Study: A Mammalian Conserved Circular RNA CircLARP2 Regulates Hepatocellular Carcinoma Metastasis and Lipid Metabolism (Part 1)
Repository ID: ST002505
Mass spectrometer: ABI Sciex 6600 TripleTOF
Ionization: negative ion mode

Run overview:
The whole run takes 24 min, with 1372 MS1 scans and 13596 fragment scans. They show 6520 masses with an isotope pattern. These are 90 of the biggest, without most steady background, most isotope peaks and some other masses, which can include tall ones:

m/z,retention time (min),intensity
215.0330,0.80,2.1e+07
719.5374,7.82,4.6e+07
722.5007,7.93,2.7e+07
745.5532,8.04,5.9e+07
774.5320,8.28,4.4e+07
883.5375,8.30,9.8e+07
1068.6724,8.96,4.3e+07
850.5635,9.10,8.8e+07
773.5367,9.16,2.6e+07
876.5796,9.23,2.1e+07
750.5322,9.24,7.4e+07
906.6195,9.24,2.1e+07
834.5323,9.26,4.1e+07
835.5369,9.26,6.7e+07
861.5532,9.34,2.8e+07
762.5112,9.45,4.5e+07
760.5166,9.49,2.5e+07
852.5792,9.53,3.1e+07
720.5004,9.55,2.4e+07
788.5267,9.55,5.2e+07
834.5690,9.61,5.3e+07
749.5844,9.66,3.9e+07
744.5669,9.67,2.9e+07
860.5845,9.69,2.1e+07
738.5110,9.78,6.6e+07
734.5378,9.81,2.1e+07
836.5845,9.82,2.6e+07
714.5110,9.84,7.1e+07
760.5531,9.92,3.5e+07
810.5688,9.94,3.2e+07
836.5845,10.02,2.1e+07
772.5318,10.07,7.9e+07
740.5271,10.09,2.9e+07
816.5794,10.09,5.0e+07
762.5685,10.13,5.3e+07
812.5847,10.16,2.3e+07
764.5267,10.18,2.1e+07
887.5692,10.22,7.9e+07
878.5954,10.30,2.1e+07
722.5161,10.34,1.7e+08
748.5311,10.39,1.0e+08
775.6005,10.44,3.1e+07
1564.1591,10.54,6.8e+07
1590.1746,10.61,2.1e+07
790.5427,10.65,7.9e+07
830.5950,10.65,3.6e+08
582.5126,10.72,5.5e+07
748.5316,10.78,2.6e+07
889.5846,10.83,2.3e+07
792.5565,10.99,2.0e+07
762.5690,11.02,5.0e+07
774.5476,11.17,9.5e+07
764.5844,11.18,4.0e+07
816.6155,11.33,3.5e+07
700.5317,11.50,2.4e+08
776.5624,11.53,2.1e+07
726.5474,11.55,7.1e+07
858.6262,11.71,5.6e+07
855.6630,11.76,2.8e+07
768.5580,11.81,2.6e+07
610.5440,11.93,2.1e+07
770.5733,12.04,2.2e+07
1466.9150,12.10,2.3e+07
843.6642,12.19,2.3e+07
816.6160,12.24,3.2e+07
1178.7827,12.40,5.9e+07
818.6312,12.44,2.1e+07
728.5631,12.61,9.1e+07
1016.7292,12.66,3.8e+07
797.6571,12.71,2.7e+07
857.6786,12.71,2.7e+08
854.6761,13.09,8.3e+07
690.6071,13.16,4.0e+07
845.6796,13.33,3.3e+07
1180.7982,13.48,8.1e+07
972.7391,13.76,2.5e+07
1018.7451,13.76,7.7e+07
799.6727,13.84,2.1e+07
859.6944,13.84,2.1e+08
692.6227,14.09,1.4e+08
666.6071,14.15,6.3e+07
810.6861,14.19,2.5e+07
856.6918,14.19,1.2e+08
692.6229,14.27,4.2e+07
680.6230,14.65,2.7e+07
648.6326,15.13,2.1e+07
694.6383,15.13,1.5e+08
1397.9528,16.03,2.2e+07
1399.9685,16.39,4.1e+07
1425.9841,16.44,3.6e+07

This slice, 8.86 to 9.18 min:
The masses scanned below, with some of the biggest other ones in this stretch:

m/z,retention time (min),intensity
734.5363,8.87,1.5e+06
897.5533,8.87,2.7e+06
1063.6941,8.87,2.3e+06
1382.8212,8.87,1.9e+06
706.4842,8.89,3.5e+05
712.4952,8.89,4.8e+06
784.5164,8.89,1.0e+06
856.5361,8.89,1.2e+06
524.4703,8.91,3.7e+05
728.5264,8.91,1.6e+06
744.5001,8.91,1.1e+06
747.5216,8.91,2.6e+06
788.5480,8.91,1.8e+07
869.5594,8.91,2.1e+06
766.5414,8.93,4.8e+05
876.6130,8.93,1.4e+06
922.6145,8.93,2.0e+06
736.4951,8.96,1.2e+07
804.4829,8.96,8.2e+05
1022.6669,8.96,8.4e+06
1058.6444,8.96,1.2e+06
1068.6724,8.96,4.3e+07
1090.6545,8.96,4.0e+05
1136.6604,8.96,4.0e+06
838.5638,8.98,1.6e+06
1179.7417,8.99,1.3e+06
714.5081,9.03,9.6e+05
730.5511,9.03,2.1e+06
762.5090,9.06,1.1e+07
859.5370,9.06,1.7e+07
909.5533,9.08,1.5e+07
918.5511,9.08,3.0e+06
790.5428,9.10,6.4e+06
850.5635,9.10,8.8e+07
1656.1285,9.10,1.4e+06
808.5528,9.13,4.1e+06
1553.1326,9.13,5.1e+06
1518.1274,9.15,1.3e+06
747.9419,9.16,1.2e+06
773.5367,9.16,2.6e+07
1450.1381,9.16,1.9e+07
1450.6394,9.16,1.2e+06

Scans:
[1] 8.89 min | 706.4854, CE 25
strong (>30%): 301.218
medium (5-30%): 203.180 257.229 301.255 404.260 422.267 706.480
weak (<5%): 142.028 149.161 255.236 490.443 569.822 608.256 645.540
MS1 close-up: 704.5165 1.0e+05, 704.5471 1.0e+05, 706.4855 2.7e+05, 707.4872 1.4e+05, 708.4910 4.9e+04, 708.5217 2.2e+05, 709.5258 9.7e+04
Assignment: Best ion formula, uncertain: C40H69NO7P-.
Peak assignments:
  m/z 257.229 C19H29-
  m/z 301.218 C20H29O2-
  m/z 301.255 C21H33O-
  m/z 706.480 C40H69NO7P- precursor

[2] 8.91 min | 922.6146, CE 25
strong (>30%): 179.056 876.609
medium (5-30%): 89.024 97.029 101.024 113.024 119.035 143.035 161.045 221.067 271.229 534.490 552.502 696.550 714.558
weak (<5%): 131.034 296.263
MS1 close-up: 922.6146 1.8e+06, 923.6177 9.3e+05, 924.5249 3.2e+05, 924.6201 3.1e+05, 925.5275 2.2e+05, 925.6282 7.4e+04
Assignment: Best ion formula, uncertain: C47H88NO16-. (p = 0.57).
Peak assignments:
  m/z 113.024 C5H5O3-
  m/z 119.035 C4H7O4-
  m/z 143.035 C6H7O4-
  m/z 161.045 C6H9O5-
  m/z 179.056 C6H11O6-
  m/z 221.067 C8H13O7-
  m/z 271.229 C16H31O3-
  m/z 534.490 C34H64NO3-
  m/z 552.502 C34H66NO4-
  m/z 876.609 C46H86NO14- (loss of CH2O2)

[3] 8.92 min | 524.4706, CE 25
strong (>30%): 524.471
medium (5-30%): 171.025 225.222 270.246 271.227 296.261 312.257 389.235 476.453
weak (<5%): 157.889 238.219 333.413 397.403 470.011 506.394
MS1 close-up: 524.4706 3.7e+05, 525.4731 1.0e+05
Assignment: Best ion formula, uncertain: C32H62NO4-. A better scan would help confirm this.

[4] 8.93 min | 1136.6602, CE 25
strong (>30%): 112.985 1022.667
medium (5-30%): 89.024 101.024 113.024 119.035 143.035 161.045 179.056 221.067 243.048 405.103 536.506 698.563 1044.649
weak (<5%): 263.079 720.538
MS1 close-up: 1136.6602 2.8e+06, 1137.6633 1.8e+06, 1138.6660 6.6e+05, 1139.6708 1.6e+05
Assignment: The ion is C54H97F3NO20-. Another ion of the same compound would help confirm this.

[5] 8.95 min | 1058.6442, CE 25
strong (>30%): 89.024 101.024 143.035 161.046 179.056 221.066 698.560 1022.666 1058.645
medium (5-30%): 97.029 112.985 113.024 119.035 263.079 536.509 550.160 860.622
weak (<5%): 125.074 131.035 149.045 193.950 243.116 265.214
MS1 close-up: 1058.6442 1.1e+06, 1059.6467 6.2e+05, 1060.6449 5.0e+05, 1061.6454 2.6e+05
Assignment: Likely formula C52H97NO18 ([M+Cl]-, ion C52H97ClNO18-). (p = 0.92).
Peak assignments:
  m/z 97.029 C5H5O2-
  m/z 113.024 C5H5O3-
  m/z 119.035 C4H7O4-
  m/z 131.035 C5H7O4-
  m/z 143.035 C6H7O4-
  m/z 149.045 C5H9O5-
  m/z 161.046 C6H9O5-
  m/z 179.056 C6H11O6-
  m/z 243.116 C13H20ClO2-
  m/z 263.079 C10H15O8-
  m/z 698.560 C40H76NO8-
  m/z 860.622 C51H87ClNO7-
  m/z 1022.666 C52H96NO18- (loss of HCl)
  m/z 1058.645 C52H97ClNO18- precursor
Possible structures for C52H97NO18 [M+Cl]- (probability):
  CCCCCCCCCCCCCC=CC(O)C(COC1OC(CO)C(OC2OC(CO)C(OC3OC(CO)C(O)C(O)C3O)C(O)C2O)C(O)C1O)NC(=O)CCCCCCCCCCCCCCC: 22%
  CCCCCCCCCCCCCC=CC(O)C(COC1OC(COC2OC(COC3OC(CO)C(O)C(O)C3O)C(O)C(O)C2O)C(O)C(O)C1O)NC(=O)CCCCCCCCCCCCCCC: 11%
  iGb3Cer d18:0/16:1, CCCCCCCCCC=CCCCCC(=O)NC(COC1OC(CO)C(OC2OC(CO)C(O)C(OC3OC(CO)C(O)C(O)C3O)C2O)C(O)C1O)C(O)CCCCCCCCCCCCCCC: 4%
  CCCCCCCCCCCCC=CC(O)C(COC1OC(CO)C(OC2OC(CO)C(OC3OC(CO)C(O)C(O)C3O)C(O)C2O)C(O)C1O)NC(=O)CCCCCCCCCCCCCCCC: 4%
  CCCCCCCCCCCCCCCC=CC(O)C(COC1OC(CO)C(OC2OC(CO)C(OC3OC(CO)C(O)C(O)C3O)C(O)C2O)C(O)C1O)NC(=O)CCCCCCCCCCCCC: 3%
  other: 56%

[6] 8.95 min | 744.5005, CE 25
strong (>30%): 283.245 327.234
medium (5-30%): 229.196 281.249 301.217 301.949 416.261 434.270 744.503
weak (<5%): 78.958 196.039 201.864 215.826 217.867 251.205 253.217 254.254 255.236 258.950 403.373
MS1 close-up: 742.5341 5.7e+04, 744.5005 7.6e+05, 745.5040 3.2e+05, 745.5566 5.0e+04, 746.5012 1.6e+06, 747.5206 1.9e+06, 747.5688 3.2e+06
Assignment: Tentatively the lipid PE O-38:8 (C43H72NO7P, [M-H]-). (p = 0.57).
Peak assignments:
  m/z 229.196 C17H25-
  m/z 281.249 C18H33O2-
  m/z 283.245 C21H31-
  m/z 301.217 C20H29O2-
  m/z 327.234 C22H31O2-
  m/z 434.270 C21H41NO6P-
  m/z 744.503 C43H71NO7P- precursor

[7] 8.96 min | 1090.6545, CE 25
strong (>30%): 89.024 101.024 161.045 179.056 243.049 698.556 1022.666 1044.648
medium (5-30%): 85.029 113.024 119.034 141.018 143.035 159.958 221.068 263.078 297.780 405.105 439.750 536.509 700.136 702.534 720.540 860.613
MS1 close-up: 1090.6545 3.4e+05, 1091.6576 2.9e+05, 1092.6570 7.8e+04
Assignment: Elutes with scan 5, and together they fit one molecule, C52H97NO18, as [M+Cl]- there and [M-H+HCOONa]- here. That would make the ion C53H97NNaO20-.
Peak assignments:
  m/z 113.024 C5H5O3-
  m/z 141.018 C4H6NaO4-
  m/z 143.035 C6H7O4-
  m/z 161.045 C6H9O5-
  m/z 179.056 C6H11O6-
  m/z 221.068 C8H13O7-
  m/z 243.049 C8H12NaO7-
  m/z 263.078 C10H15O8-
  m/z 405.105 C16H21O12-
  m/z 698.556 C38H77NNaO8-
  m/z 702.534 C42H72NO7-
  m/z 720.540 C40H75NNaO8-
  m/z 1044.648 C52H95NNaO18- (loss of CH2O2)

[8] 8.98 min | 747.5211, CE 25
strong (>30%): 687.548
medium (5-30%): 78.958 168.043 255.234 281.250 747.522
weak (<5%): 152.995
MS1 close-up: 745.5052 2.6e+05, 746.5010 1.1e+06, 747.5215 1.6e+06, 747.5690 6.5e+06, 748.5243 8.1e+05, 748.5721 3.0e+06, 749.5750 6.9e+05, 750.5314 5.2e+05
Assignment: The ion is C40H76O10P-. A better scan would help confirm this. The spectrum may be mixed.

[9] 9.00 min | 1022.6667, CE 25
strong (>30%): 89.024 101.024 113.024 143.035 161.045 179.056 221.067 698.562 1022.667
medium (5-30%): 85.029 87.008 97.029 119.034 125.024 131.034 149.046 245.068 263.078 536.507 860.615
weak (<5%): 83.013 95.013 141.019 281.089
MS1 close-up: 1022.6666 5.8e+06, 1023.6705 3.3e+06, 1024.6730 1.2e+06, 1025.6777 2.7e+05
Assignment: Comes out with scan 5, and the two masses fit one molecule, C52H97NO18, as [M+Cl]- there and [M-H]- here. [M-H]- of C52H97NO18; a weak lead is iGb3Cer d18:1/16:0, CCCCCCCCCCCCCC=CC(O)C(COC1OC(CO)C(OC2OC(CO)C(O)C(OC3OC(CO)C(O)C(O)C3O)C2O)C(O)C1O)NC(=O)CCCCCCCCCCCCCCC or something close to it. (p = 0.53). Class: Sphingolipids.
Peak assignments:
  m/z 119.034 C4H7O4-
  m/z 131.034 C5H7O4-
  m/z 143.035 C6H7O4-
  m/z 149.046 C5H9O5-
  m/z 161.045 C6H9O5-
  m/z 179.056 C6H11O6-
  m/z 221.067 C8H13O7-
  m/z 245.068 C10H13O7-
  m/z 263.078 C10H15O8-
  m/z 698.562 C40H76NO8-
  m/z 860.615 C46H86NO13- (loss of C6H10O5)
  m/z 1022.667 C52H96NO18- precursor

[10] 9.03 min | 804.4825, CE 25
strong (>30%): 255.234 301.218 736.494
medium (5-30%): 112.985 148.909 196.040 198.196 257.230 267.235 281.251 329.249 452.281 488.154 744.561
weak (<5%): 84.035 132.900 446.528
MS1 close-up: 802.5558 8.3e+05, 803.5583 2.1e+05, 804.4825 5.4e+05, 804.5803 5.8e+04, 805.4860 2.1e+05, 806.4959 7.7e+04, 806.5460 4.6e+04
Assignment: Tentatively the lipid PE 36:5 (C41H72NO8P, [M-H+HCOONa]-). Another ion of the same compound would help confirm this. (p = 0.50).
Peak assignments:
  m/z 112.985 C2H2NaO4-
  m/z 255.234 C16H31O2-
  m/z 301.218 C20H29O2-
  m/z 329.249 C22H33O2-

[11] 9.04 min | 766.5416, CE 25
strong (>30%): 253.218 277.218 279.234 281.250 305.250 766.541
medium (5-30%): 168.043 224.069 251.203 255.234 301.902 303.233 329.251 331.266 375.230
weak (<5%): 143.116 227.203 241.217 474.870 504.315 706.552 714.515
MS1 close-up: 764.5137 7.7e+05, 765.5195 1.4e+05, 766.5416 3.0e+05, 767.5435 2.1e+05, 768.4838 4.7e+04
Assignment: Likely formula C43H78NO8P ([M-H]-, ion C43H77NO8P-). (p = 0.97). Class: Glycerophospholipids.
Peak assignments:
  m/z 168.043 C4H11NO4P-
  m/z 224.069 C7H15NO5P-
  m/z 227.203 C14H27O2-
  m/z 241.217 C15H29O2-
  m/z 251.203 C16H27O2-
  m/z 253.218 C16H29O2-
  m/z 255.234 C16H31O2-
  m/z 277.218 C18H29O2-
  m/z 279.234 C18H31O2-
  m/z 281.250 C18H33O2-
  m/z 305.250 C20H33O2-
  m/z 331.266 C22H35O2-
  m/z 766.541 C43H77NO8P- precursor
Possible structures for C43H78NO8P [M-H]- (probability):
  CCC=CCC=CCC=CCCCCCCCC(=O)OCC(COP(=O)(O)OCCN(C)C)OC(=O)CCCCCCCC=CCCCCCCCC: 13%
  other: 87%

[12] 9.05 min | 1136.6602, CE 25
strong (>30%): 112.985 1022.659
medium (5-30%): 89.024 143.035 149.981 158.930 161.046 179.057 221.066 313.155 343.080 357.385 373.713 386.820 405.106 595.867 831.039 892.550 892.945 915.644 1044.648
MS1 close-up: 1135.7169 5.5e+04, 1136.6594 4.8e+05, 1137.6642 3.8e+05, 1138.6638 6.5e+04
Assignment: Elutes with scan 9, and together they fit one molecule, C52H97NO18, as [M-H]- there and [M+CF3COO]- here. That would make the ion C54H97F3NO20-.
Peak assignments:
  m/z 89.024 C3H5O3-
  m/z 143.035 C6H7O4-
  m/z 161.046 C6H9O5-
  m/z 179.057 C6H11O6-

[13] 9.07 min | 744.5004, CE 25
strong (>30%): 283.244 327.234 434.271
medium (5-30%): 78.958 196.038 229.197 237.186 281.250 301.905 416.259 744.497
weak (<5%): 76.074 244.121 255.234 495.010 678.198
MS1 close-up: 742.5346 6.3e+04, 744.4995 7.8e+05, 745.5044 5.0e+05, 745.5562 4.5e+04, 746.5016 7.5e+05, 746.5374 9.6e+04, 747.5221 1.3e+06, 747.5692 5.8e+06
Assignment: Tentatively the lipid PE O-38:8 (C43H72NO7P, [M-H]-). (p = 0.58).
Peak assignments:
  m/z 196.038 C5H11NO5P-
  m/z 229.197 C17H25-
  m/z 281.250 C18H33O2-
  m/z 283.244 C21H31-
  m/z 327.234 C22H31O2-
  m/z 416.259 C21H39NO5P-
  m/z 434.271 C28H36NO3-
  m/z 744.497 C43H71NO7P- precursor

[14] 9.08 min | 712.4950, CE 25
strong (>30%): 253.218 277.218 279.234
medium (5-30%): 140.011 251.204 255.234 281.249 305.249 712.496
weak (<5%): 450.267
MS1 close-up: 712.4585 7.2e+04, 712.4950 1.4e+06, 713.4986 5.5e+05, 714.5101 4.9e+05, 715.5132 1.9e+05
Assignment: Level 3: PE 16:1_18:2 | C39H72NO8P | [M-H]-.
Peak assignments:
  m/z 140.011 C2H7NO4P-
  m/z 253.218 C16H29O2-
  m/z 255.234 C16H31O2-
  m/z 277.218 C18H29O2-
  m/z 279.234 C18H31O2-
  m/z 281.249 C18H33O2-
  m/z 305.249 C20H33O2-
  m/z 712.496 C39H71NO8P- precursor

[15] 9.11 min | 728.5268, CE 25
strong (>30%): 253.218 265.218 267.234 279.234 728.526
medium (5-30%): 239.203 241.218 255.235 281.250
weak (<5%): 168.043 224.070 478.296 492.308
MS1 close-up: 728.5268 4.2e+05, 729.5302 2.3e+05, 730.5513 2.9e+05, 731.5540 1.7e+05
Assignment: The ion is C40H75NO8P-. (p = 1.00). Class: Glycerophospholipids.
Peak assignments:
  m/z 168.043 C4H11NO4P-
  m/z 224.070 C7H15NO5P-
  m/z 239.203 C15H27O2-
  m/z 241.218 C15H29O2-
  m/z 253.218 C16H29O2-
  m/z 265.218 C17H29O2-
  m/z 267.234 C17H31O2-
  m/z 279.234 C18H31O2-
  m/z 281.250 C18H33O2-
  m/z 728.526 C40H75NO8P- precursor

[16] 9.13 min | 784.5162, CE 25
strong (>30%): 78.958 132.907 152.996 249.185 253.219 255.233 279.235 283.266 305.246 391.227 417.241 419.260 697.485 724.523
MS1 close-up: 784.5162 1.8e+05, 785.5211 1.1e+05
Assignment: The ion is C42H75NO10P-. (p = 0.99).
Peak assignments:
  m/z 78.958 O3P-
  m/z 152.996 C3H6O5P-
  m/z 253.219 C16H29O2-
  m/z 255.233 C16H31O2-
  m/z 279.235 C18H31O2-
  m/z 391.227 C19H36O6P-
  m/z 419.260 C28H35O3-
  m/z 697.485 C39H70O8P- (loss of C3H5NO2)

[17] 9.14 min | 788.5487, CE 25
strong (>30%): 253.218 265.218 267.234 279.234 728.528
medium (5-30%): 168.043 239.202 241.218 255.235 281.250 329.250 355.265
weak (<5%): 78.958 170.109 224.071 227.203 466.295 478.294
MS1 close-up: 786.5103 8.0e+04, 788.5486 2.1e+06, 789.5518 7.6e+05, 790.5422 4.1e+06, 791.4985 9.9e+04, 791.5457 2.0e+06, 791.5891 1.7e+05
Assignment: Level 3: PC 16:1_17:1 | C41H78NO8P | [M+HCOO]-.
Peak assignments:
  m/z 168.043 C4H11NO4P-
  m/z 224.071 C7H15NO5P-
  m/z 227.203 C14H27O2-
  m/z 239.202 C15H27O2-
  m/z 241.218 C15H29O2-
  m/z 253.218 C16H29O2-
  m/z 255.235 C16H31O2-
  m/z 265.218 C17H29O2-
  m/z 267.234 C17H31O2-
  m/z 279.234 C18H31O2-
  m/z 281.250 C18H33O2-
  m/z 329.250 C22H33O2-
  m/z 355.265 C24H35O2-
  m/z 728.528 C40H75NO8P- (loss of C2H4O2)

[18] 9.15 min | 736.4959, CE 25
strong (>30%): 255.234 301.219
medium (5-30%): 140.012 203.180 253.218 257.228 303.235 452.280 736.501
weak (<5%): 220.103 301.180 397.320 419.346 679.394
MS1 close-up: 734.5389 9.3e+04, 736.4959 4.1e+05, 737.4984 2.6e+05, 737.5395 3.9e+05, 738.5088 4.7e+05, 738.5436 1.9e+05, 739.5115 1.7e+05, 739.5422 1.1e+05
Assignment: Appears at about the same time as scan 10, and together they fit one molecule, C41H72NO8P, as [M-H+HCOONa]- there and [M-H]- here. [M-H]- of PE 16:0_20:5, C41H72NO8P (rule-based lipid annotation).
Peak assignments:
  m/z 140.012 C2H7NO4P-
  m/z 203.180 C15H23-
  m/z 253.218 C16H29O2-
  m/z 255.234 C16H31O2-
  m/z 257.228 C19H29-
  m/z 301.180 C12H30O6P-
  m/z 301.219 C20H29O2-
  m/z 303.235 C20H31O2-
  m/z 452.280 C21H43NO7P-
  m/z 736.501 C41H71NO8P- precursor

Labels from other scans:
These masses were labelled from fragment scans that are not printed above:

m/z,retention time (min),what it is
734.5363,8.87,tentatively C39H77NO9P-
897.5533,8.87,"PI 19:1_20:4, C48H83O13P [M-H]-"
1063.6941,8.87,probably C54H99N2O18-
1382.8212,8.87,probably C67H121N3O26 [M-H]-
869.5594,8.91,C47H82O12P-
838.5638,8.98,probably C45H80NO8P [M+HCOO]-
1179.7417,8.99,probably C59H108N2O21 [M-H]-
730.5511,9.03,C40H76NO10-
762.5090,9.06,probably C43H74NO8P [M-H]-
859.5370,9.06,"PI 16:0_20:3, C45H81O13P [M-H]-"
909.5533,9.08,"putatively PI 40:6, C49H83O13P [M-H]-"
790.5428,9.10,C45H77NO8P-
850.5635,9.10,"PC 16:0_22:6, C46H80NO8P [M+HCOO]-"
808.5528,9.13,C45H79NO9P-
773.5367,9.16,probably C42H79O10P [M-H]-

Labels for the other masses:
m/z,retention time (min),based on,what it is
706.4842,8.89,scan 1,tentatively C40H69NO7P-
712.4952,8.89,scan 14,"PE 16:1_18:2, C39H72NO8P [M-H]-"
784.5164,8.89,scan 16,C42H75NO10P-
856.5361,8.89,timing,probably [M+HCOO+HCOONa]- of the molecule that gives 788.5480 (PC 16:1_17:1)
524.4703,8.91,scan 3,tentatively C32H62NO4-
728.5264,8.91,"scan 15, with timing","C40H75NO8P-, probably an in-source fragment of the molecule that gives 788.5480 (PC 16:1_17:1)"
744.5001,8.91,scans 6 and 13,"tentatively PE O-38:8, C43H72NO7P [M-H]-"
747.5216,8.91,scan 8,probably C40H76O10P- (the spectrum may be mixed)
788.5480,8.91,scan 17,"PC 16:1_17:1, C41H78NO8P [M+HCOO]-"
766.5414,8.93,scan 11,probably C43H78NO8P [M-H]-
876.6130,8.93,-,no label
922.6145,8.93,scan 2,tentatively C47H88NO16-
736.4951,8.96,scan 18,"PE 16:0_20:5, C41H72NO8P [M-H]-"
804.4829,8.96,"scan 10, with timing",probably [M-H+HCOONa]- of the molecule that gives 736.4951 (PE 16:0_20:5)
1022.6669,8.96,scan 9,"tentatively iGb3Cer d18:1/16:0 or an isomer, C52H97NO18 [M-H]-"
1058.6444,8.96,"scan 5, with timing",probably [M+Cl]- of the molecule that gives 1022.6669 (tentatively iGb3Cer d18:1/16:0 or an isomer)
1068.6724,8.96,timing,probably [M+HCOO]- of the molecule that gives 1022.6669 (tentatively iGb3Cer d18:1/16:0 or an isomer)
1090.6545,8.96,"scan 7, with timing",probably [M-H+HCOONa]- of the molecule that gives 1022.6669 (tentatively iGb3Cer d18:1/16:0 or an isomer)
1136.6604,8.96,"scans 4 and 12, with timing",probably [M+CF3COO]- of the molecule that gives 1022.6669 (tentatively iGb3Cer d18:1/16:0 or an isomer)
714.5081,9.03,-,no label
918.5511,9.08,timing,probably [M+HCOO+HCOONa]- of the molecule that gives 850.5635 (PC 16:0_22:6)
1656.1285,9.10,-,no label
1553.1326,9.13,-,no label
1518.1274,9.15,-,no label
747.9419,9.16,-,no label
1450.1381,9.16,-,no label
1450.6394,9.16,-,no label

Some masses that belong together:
- At 8.91 min, 3 masses probably come from one molecule, PC 16:1_17:1 (C41H78NO8P): 788.5480 [M+HCOO]-, 856.5361 [M+HCOO+HCOONa]- and 728.5264 fragment.
- At 8.96 min, 2 masses probably come from one molecule, PE 16:0_20:5 (C41H72NO8P): 736.4951 [M-H]- and 804.4829 [M-H+HCOONa]-.
- At 8.96 min, 5 masses probably come from one molecule, tentatively iGb3Cer d18:1/16:0 or an isomer (C52H97NO18): 1022.6669 [M-H]-, 1068.6724 [M+HCOO]-, 1058.6444 [M+Cl]-, 1090.6545 [M-H+HCOONa]- and 1136.6604 [M+CF3COO]-.
- At 9.10 min, 2 masses probably come from one molecule, PC 16:0_22:6 (C46H80NO8P): 850.5635 [M+HCOO]- and 918.5511 [M+HCOO+HCOONa]-.